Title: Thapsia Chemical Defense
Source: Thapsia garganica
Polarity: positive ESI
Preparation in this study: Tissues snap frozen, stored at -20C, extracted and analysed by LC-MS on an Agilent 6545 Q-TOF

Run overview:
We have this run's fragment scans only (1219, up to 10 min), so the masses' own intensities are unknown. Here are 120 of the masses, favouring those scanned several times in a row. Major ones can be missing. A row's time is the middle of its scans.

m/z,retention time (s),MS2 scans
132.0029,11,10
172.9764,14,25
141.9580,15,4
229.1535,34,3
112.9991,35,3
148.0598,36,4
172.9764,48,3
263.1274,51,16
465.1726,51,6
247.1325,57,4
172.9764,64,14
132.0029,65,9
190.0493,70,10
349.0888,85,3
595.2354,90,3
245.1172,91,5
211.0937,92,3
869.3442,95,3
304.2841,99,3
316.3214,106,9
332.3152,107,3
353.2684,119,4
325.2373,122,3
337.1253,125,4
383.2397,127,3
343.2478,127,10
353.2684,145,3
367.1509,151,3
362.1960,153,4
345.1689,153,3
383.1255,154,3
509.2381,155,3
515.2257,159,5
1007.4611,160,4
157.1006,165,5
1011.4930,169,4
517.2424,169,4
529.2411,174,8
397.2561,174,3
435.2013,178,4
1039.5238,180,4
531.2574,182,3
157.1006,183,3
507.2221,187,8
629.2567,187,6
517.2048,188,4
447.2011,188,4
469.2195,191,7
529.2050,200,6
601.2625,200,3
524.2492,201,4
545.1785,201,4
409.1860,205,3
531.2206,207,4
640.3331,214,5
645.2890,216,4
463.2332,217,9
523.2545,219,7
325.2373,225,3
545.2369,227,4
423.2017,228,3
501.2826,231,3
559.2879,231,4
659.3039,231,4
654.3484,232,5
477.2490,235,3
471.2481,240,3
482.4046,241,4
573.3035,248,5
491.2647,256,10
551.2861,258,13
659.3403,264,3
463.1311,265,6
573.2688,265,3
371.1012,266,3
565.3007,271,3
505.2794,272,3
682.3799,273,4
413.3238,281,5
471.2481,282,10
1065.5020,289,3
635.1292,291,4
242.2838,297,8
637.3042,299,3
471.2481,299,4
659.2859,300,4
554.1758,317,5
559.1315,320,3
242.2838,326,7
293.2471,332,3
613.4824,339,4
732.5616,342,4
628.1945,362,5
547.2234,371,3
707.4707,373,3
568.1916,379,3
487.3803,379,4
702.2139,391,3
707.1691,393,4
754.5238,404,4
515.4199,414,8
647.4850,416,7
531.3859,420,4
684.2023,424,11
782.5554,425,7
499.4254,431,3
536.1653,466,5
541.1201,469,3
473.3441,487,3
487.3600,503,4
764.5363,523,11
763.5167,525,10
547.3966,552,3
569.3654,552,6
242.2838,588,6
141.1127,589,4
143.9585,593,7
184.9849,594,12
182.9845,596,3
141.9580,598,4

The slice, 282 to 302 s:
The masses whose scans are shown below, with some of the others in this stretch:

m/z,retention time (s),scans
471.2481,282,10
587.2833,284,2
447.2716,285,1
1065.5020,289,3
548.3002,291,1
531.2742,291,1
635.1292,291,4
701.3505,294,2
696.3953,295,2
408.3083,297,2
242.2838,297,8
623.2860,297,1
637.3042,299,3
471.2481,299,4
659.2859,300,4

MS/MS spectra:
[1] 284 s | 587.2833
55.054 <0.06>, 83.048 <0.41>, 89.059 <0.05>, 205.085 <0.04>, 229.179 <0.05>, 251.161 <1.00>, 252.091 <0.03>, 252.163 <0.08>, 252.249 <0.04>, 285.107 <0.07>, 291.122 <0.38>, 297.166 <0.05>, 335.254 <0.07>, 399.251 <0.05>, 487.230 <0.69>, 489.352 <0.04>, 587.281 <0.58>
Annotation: C30H44NaO10+; most likely C30H44O10 as [M+Na]+. No structure assigned. (p = 0.96).
Peak formulas, by exact mass:
- 55.054 C4H7+
- 83.048 C5H7O+
- 89.059 C4H9O2+
- 205.085 C12H13O3+
- 229.179 C13H25O3+
- 251.161 C13H24NaO3+
- 285.107 C15H18NaO4+
- 291.122 C16H19O5+
- 335.254 C19H36NaO3+
- 587.281 C30H44NaO10+ precursor

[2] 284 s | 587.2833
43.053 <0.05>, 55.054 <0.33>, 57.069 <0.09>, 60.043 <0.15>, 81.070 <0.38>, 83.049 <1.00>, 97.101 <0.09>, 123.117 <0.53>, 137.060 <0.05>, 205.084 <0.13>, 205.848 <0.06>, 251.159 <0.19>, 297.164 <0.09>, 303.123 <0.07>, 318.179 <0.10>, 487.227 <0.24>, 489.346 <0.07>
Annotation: Tentative composition C30H44NaO10+. (p = 0.89).
Peak formulas, by exact mass:
- 43.053 C3H7+
- 55.054 C4H7+
- 57.069 C4H9+
- 81.070 C6H9+
- 83.049 C5H7O+
- 97.101 C7H13+
- 123.117 C9H15+
- 137.060 C8H9O2+
- 251.159 C13H24NaO3+
- 297.164 C23H21+
- 303.123 C17H19O5+
- 487.227 C25H36NaO8+ loss of C5H8O2

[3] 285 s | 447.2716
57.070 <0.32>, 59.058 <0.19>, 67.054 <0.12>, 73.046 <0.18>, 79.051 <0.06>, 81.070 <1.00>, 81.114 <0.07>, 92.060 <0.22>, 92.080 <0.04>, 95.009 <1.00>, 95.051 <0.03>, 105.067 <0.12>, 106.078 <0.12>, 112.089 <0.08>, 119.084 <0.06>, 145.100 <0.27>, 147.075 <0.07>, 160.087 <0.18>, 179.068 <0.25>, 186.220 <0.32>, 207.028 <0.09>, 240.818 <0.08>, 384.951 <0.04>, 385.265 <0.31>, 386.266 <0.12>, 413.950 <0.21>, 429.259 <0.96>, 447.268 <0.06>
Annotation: Tentative composition C24H40NaO6+. (p = 0.59).
Peak formulas, by exact mass:
- 57.070 C4H9+
- 67.054 C5H7+
- 81.070 C6H9+
- 95.009 C3H4NaO2+
- 106.078 C8H10+•
- 119.084 C9H11+
- 145.100 C11H13+
- 160.087 C11H12O+•
- 179.068 C8H12NaO3+
- 429.259 C24H38NaO5+ loss of H2O
- 447.268 C24H40NaO6+ precursor

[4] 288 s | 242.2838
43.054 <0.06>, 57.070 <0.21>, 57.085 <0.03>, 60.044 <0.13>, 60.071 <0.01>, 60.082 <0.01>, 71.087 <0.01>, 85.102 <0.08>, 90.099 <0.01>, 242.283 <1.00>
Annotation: The ion is C16H36N+. (p = 1.00).
Peak formulas, by exact mass:
- 43.054 C3H7+ loss of C13H29N
- 57.070 C4H9+ loss of C12H27N
- 85.102 C6H13+ loss of C10H23N
- 242.283 C16H36N+ precursor

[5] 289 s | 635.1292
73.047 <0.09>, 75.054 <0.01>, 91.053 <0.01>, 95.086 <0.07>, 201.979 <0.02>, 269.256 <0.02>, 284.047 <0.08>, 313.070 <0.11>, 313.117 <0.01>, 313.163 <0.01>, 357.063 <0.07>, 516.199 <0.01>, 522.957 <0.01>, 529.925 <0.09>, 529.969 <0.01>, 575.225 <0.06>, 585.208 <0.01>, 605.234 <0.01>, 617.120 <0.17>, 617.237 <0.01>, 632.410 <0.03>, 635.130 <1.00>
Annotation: Low-mass fragments fit 95.086 C7H11+, 75.054 C2H7N2O+.

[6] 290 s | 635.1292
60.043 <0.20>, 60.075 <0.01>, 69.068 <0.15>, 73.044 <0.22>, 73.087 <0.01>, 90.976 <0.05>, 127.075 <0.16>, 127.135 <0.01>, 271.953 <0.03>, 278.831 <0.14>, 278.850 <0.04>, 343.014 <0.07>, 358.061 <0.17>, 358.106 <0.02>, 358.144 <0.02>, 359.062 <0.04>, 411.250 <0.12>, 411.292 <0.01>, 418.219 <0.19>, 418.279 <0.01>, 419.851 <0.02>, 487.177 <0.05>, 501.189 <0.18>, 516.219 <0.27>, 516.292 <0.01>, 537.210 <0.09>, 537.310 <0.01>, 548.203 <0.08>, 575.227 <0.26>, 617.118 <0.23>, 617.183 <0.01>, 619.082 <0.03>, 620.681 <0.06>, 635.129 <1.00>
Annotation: Losses from the precursor: H2O to 617.118. Low-mass fragments fit 60.043 C2H6NO+.

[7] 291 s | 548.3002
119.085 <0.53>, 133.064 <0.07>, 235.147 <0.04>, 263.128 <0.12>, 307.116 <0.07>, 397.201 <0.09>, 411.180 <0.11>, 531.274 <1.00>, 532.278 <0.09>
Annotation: C33H42NO6+; most likely C33H38O6 as [M+NH4]+. No structure assigned. (p = 0.89).
Peak formulas, by exact mass:
- 119.085 C9H11+
- 133.064 C9H9O+
- 235.147 C18H19+
- 263.128 C15H19O4+
- 307.116 C16H19O6+
- 397.201 C24H29O5+ loss of C9H13NO
- 411.180 C24H27O6+ loss of C9H15N
- 531.274 C33H39O6+ loss of NH3

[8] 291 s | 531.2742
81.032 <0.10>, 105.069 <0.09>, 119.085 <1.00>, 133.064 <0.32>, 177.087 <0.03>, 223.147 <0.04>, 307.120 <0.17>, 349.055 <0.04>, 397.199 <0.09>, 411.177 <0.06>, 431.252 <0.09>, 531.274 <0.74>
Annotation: Appears at about the same time as scan 7, and the two masses fit one molecule, C33H38O6, as [M+NH4]+ there and [M+H]+ here. That would make the ion C33H39O6+.
Peak formulas, by exact mass:
- 105.069 C8H9+
- 119.085 C9H11+
- 133.064 C9H9O+
- 397.199 C24H29O5+ loss of C9H10O
- 411.177 C24H27O6+ loss of C9H12
- 531.274 C33H39O6+ precursor

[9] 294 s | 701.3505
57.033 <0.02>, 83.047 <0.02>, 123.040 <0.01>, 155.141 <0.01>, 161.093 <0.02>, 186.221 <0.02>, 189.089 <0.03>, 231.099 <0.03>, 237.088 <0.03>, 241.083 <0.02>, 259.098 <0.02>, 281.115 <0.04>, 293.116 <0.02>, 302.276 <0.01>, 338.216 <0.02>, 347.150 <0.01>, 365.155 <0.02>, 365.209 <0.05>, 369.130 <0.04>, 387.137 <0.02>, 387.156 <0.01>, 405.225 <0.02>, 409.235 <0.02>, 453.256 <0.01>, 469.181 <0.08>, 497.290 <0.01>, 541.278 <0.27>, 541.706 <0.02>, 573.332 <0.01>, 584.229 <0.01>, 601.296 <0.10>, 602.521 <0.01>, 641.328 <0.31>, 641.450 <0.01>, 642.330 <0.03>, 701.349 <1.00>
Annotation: C36H54NaO12+; most likely C36H54O12 as [M+Na]+. No structure assigned. (p = 0.88).
Structure candidates for C36H54O12 [M+Na]+, most likely first:
- CC=C(C)C(=O)OC1C(C)=C2C(C1OC(=O)CCCCCCCCC)C(C)(OC(C)=O)CC(OC(=O)CCC)C1(O)C2OC(=O)C1(C)O (in silico), p=0.11
- CC=C(C)C(=O)OC1C(C)=C2C(C1OC(=O)CCCCCCC)C(C)(OC(=O)CCC)CC(OC(=O)CCC)C1(O)C2OC(=O)C1(C)O, p=0.09
- CC=C(C)C(=O)OC1C(C)=C2C(C1OC(=O)CCCCC(C)CC)C(C)(OC(C)=O)CC(OC(=O)C(C)CC)C1(O)C2OC(=O)C1(C)O, p=0.06
- none of these, p=0.74
Peak formulas, by exact mass:
- 57.033 C3H5O+
- 83.047 C3H8NaO+
- 155.141 C10H19O+
- 161.093 C9H14NaO+
- 189.089 C10H14NaO2+
- 237.088 C14H14NaO2+
- 241.083 C13H14NaO3+
- 347.150 C19H23O6+
- 387.137 C19H24NaO7+
- 469.181 C24H30NaO8+
- 641.328 C34H50NaO10+ loss of C2H4O2
- 701.349 C36H54NaO12+ precursor

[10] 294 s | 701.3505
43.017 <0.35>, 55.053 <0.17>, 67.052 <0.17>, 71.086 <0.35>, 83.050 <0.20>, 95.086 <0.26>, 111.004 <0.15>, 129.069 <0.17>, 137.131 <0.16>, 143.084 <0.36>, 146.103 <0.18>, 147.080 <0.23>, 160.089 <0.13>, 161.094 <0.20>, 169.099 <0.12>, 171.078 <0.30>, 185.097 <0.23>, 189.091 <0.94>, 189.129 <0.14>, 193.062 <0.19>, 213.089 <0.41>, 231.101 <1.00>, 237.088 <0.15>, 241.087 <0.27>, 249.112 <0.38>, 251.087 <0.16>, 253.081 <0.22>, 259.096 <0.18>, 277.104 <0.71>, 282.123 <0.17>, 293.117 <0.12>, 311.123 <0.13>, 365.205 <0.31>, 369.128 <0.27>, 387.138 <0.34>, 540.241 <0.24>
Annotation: Tentative composition C36H54NaO12+. This scan alone may not settle the call. (p = 0.84).
Peak formulas, by exact mass:
- 43.017 C2H3O+
- 71.086 C5H11+
- 95.086 C7H11+
- 129.069 C10H9+
- 137.131 C10H17+
- 143.084 C11H11+
- 147.080 C10H11O+
- 161.094 C11H13O+
- 171.078 C10H12NaO+
- 185.097 C13H13O+
- 189.091 C12H13O2+
- 193.062 C12H10NaO+
- 231.101 C14H15O3+
- 237.088 C14H14NaO2+
- 249.112 C14H17O4+
- 251.087 C11H16NaO5+
- 259.096 C15H15O4+
- 293.117 C19H17O3+
- 311.123 C17H20NaO4+
- 365.205 C22H30NaO3+
- 387.138 C19H24NaO7+

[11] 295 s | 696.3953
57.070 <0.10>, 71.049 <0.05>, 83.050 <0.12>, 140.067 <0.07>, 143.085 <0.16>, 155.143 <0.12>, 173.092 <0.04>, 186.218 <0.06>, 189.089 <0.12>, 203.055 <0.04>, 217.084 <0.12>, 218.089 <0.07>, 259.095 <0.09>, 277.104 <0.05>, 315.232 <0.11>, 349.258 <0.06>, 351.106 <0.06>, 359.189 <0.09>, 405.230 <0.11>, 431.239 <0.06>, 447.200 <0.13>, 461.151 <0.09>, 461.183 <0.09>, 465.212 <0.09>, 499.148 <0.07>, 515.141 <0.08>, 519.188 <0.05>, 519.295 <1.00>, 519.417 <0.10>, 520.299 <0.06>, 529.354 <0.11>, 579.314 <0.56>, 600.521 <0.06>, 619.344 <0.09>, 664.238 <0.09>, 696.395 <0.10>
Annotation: Appears at about the same time as scan 9, and the two masses fit one molecule, C36H54O12, as [M+Na]+ there and [M+NH4]+ here. [M+NH4]+ of C36H54O12; a weak lead is CC=C(C)C(=O)OC1C(C)=C2C(C1OC(=O)CCCCCCC)C(C)(OC(=O)CCC)CC(OC(=O)CCC)C1(O)C2OC(=O)C1(C)O or something close to it. (p = 0.50). Likely class: Carboxylic acids and derivatives.
Structure candidates for C36H54O12 [M+NH4]+, most likely first:
- CC=C(C)C(=O)OC1C(C)=C2C(C1OC(=O)CCCCCCC)C(C)(OC(=O)CCC)CC(OC(=O)CCC)C1(O)C2OC(=O)C1(C)O, p=0.08
- CC=C(C)C(=O)OC1C(C)=C2C(C1OC(=O)CCCCCCCCC)C(C)(OC(C)=O)CC(OC(=O)CCC)C1(O)C2OC(=O)C1(C)O (in silico), p=0.05
- CC=C(C)C(=O)OC1C(C)=C2C(C1OC(=O)CCCCC(C)CC)C(C)(OC(C)=O)CC(OC(=O)C(C)CC)C1(O)C2OC(=O)C1(C)O, p=0.03
- none of these, p=0.84
Peak formulas, by exact mass:
- 57.070 C4H9+
- 71.049 C4H7O+
- 83.050 C5H7O+
- 143.085 C11H11+
- 155.143 C10H19O+
- 189.089 C12H13O2+
- 203.055 C8H11O6+
- 217.084 C13H13O3+
- 259.095 C15H15O4+
- 315.232 C21H31O2+
- 349.258 C18H37O6+
- 351.106 C17H19O8+
- 359.189 C14H31O10+
- 431.239 C25H35O6+
- 447.200 C24H31O8+
- 465.212 C24H33O9+
- 519.295 C29H43O8+ loss of C7H15NO4
- 579.314 C31H47O10+ loss of C5H11NO2
- 619.344 C34H51O10+ loss of C2H7NO2
- 696.395 C36H58NO12+ precursor

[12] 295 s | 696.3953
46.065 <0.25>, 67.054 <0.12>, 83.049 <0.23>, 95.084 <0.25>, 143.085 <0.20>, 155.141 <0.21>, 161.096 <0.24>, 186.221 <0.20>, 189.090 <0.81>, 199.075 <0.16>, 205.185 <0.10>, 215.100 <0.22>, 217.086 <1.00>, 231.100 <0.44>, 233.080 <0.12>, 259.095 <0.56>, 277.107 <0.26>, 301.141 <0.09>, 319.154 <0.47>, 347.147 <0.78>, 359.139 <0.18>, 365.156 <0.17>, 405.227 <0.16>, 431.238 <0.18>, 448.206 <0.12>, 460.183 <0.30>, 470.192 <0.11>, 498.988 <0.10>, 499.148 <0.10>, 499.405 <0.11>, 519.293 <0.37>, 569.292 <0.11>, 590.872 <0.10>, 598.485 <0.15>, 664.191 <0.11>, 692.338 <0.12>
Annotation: Comes out with scan 9, and together they fit one molecule, C36H54O12, as [M+Na]+ there and [M+NH4]+ here. The ion is then C36H58NO12+.
Peak formulas, by exact mass:
- 67.054 C5H7+
- 83.049 C5H7O+
- 143.085 C11H11+
- 161.096 C11H13O+
- 186.221 C12H28N+
- 189.090 C12H13O2+
- 199.075 C13H11O2+
- 217.086 C13H13O3+
- 231.100 C14H15O3+
- 233.080 C13H13O4+
- 259.095 C15H15O4+
- 277.107 C15H17O5+
- 301.141 C18H21O4+
- 319.154 C18H23O5+
- 347.147 C19H23O6+
- 359.139 C27H19O+
- 365.156 C19H25O7+
- 405.227 C23H33O6+
- 431.238 C25H35O6+
- 448.206 C24H32O8+•
- 519.293 C29H43O8+ loss of C7H15NO4
- 569.292 C29H45O11+ loss of C7H13NO

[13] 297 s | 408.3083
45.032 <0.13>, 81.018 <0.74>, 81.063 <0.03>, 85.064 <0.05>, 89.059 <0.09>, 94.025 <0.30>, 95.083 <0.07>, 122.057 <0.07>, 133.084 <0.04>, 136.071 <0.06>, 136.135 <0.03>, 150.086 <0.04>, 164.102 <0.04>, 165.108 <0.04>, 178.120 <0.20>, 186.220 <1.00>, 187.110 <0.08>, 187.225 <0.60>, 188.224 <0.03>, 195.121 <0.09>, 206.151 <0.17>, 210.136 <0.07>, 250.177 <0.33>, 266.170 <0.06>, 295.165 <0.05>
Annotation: Low-mass fragments fit 89.059 C4H9O2+, 45.032 C2H5O+.

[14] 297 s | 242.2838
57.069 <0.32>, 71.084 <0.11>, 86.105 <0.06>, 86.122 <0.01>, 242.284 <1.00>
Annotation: The ion is C16H36N+. This scan alone may not settle the call. (p = 0.98).
Peak formulas, by exact mass:
- 57.069 C4H9+ loss of C12H27N
- 242.284 C16H36N+ precursor

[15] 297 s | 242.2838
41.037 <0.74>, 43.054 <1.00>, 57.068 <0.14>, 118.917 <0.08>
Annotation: The ion is C16H36N+. This scan alone may not settle the call. (p = 0.98).
Peak formulas, by exact mass:
- 43.054 C3H7+ loss of C13H29N

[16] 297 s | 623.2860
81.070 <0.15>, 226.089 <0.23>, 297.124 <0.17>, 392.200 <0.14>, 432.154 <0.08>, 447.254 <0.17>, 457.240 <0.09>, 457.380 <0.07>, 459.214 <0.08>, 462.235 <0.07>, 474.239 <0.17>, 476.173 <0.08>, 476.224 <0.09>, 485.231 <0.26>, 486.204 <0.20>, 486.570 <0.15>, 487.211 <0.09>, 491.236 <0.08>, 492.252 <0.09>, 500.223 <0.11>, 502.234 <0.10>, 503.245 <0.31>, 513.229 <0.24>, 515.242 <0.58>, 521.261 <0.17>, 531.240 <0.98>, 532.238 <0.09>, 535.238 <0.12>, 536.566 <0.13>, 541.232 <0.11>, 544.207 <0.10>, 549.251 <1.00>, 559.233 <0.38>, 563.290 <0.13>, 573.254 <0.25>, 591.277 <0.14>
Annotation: Tentative composition C36H39N4O6+. (p = 0.59).
Structure candidates for C36H38N4O6 [M+H]+, most likely first:
- COC(=O)CCC1=C(C)c2cc3[nH]c(cc4nc(cc5[nH]c(cc1n2)c(CCC(=O)OC)c5C)C(C(C)=O)=C4C)c(C(C)=O)c3C, p=0.14
- COC(=O)CCC1=C(C)c2cc3[nH]c(cc4[nH]c(cc5nc(cc1n2)C(CCC(=O)OC)=C5C)c(C1CO1)c4C)c(C1CO1)c3C, p=0.04
- none of these, p=0.82
Peak formulas, by exact mass:
- 81.070 C6H9+
- 297.124 C17H17N2O3+
- 392.200 C28H26NO+
- 432.154 C24H22N3O5+ loss of C12H17NO
- 447.254 C30H31N4+ loss of C6H8O6
- 462.235 C27H32N3O4+ loss of C9H7NO2
- 476.173 C33H22N3O+
- 492.252 C33H34NO3+ loss of C3H5N3O3
- 500.223 C34H30NO3+ loss of C2H9N3O3
- 503.245 C32H31N4O2+ loss of C4H8O4
- 531.240 C33H31N4O3+ loss of C3H8O3
- 532.238 C30H34N3O6+ loss of C6H5N
- 541.232 C32H33N2O6+ loss of C4H6N2
- 544.207 C35H30NO5+
- 549.251 C33H33N4O4+ loss of C3H6O2
- 559.233 C34H31N4O4+

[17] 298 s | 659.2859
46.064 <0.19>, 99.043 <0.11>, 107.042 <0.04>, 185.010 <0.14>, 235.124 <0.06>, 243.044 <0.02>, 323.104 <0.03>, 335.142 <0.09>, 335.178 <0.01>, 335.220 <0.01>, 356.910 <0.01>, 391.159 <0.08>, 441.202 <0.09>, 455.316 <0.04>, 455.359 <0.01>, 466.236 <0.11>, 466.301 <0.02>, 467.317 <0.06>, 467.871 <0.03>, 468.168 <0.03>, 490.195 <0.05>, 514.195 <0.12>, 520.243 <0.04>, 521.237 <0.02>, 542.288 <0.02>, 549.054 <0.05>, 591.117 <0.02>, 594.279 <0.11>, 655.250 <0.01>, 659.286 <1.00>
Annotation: Tentative composition C33H50NaO8P2+. This ion alone may not settle the call. (p = 0.75).
Peak formulas, by exact mass:
- 99.043 C5H7O2+
- 185.010 C2H12NaO4P2+
- 391.159 C21H29O3P2+
- 455.316 C29H43O4+
- 514.195 C26H37NaO5P2+•
- 659.286 C33H50NaO8P2+ precursor

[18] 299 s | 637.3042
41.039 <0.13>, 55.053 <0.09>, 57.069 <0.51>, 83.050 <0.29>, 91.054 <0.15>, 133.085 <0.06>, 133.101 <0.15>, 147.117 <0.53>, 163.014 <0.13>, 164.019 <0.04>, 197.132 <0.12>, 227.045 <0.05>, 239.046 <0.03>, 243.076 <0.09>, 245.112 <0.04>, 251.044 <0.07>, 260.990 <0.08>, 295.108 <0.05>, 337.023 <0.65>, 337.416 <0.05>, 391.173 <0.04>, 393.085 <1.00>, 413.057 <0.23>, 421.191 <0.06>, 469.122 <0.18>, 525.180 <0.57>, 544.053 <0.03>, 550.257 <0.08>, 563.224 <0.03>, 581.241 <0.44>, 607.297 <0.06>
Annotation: [M+H]+ of C33H50O8P2; best candidate, uncertain: CC(C)(C)c1ccc(OP2(=O)OCC3(CO2)COP(=O)(Oc2ccc(C(C)(C)C)cc2C(C)(C)C)OC3)c(C(C)(C)C)c1. (p = 0.61).
Structure candidates for C33H50O8P2 [M+H]+, most likely first:
- CC(C)(C)c1ccc(OP2(=O)OCC3(CO2)COP(=O)(Oc2ccc(C(C)(C)C)cc2C(C)(C)C)OC3)c(C(C)(C)C)c1, p=0.61
- none of these, p=0.39
Peak formulas, by exact mass:
- 41.039 C3H5+
- 55.053 C4H7+
- 57.069 C4H9+
- 83.050 C5H7O+
- 91.054 C7H7+
- 133.101 C10H13+
- 147.117 C11H15+
- 163.014 C5H8O4P+
- 197.132 C15H17+
- 227.045 C10H12O4P+
- 243.076 C11H16O4P+
- 260.990 C5H11O8P2+
- 393.085 C15H23O8P2+
- 421.191 C19H35O6P2+
- 525.180 C25H35O8P2+ loss of C8H16
- 581.241 C29H43O8P2+ loss of C4H8
- 607.297 C32H49O7P2+ loss of CH2O

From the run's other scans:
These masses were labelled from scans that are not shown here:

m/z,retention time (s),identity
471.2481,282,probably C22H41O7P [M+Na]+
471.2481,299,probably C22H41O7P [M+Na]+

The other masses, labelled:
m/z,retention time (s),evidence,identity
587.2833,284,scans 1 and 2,probably C30H44O10 [M+Na]+
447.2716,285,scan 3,tentatively C24H40NaO6+
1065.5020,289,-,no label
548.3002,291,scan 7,probably C33H38O6 [M+NH4]+
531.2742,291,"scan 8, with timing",probably [M+H]+ of the molecule that gives 548.3002 (C33H38O6)
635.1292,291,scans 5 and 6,no label
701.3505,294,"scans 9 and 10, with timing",probably [M+Na]+ of the molecule that gives 696.3953 (C36H54O12)
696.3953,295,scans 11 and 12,"tentatively CC=C(C)C(=O)OC1C(C)=C2C(C1OC(=O)CCCCCCC)C(C)(OC(=O)CCC)CC(OC(=O)CCC)C1(O)C2OC(=O)C1(C)O or an isomer, C36H54O12 [M+NH4]+"
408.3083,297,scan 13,no label
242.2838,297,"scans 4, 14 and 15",C16H36N+
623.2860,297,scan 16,tentatively C36H39N4O6+
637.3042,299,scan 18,"tentatively CC(C)(C)c1ccc(OP2(=O)OCC3(CO2)COP(=O)(Oc2ccc(C(C)(C)C)cc2C(C)(C)C)OC3)c(C(C)(C)C)c1, C33H50O8P2 [M+H]+, usually a lab contaminant"
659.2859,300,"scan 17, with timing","probably [M+Na]+ of the molecule that gives 637.3042 (C33H50O8P2), usually a lab contaminant"

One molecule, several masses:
- At 291 s, 2 masses probably come from one molecule, C33H38O6: 548.3002 [M+NH4]+ and 531.2742 [M+H]+.
- At 295 s, 2 masses probably come from one molecule, tentatively CC=C(C)C(=O)OC1C(C)=C2C(C1OC(=O)CCCCCCC)C(C)(OC(=O)CCC)CC(OC(=O)CCC)C1(O)C2OC(=O)C1(C)O or an isomer (C36H54O12): 696.3953 [M+NH4]+ and 701.3505 [M+Na]+.
- At 299 s, 2 masses probably come from one molecule, tentatively CC(C)(C)c1ccc(OP2(=O)OCC3(CO2)COP(=O)(Oc2ccc(C(C)(C)C)cc2C(C)(C)C)OC3)c(C(C)(C)C)c1 (C33H50O8P2), usually a lab contaminant: 637.3042 [M+H]+ and 659.2859 [M+Na]+.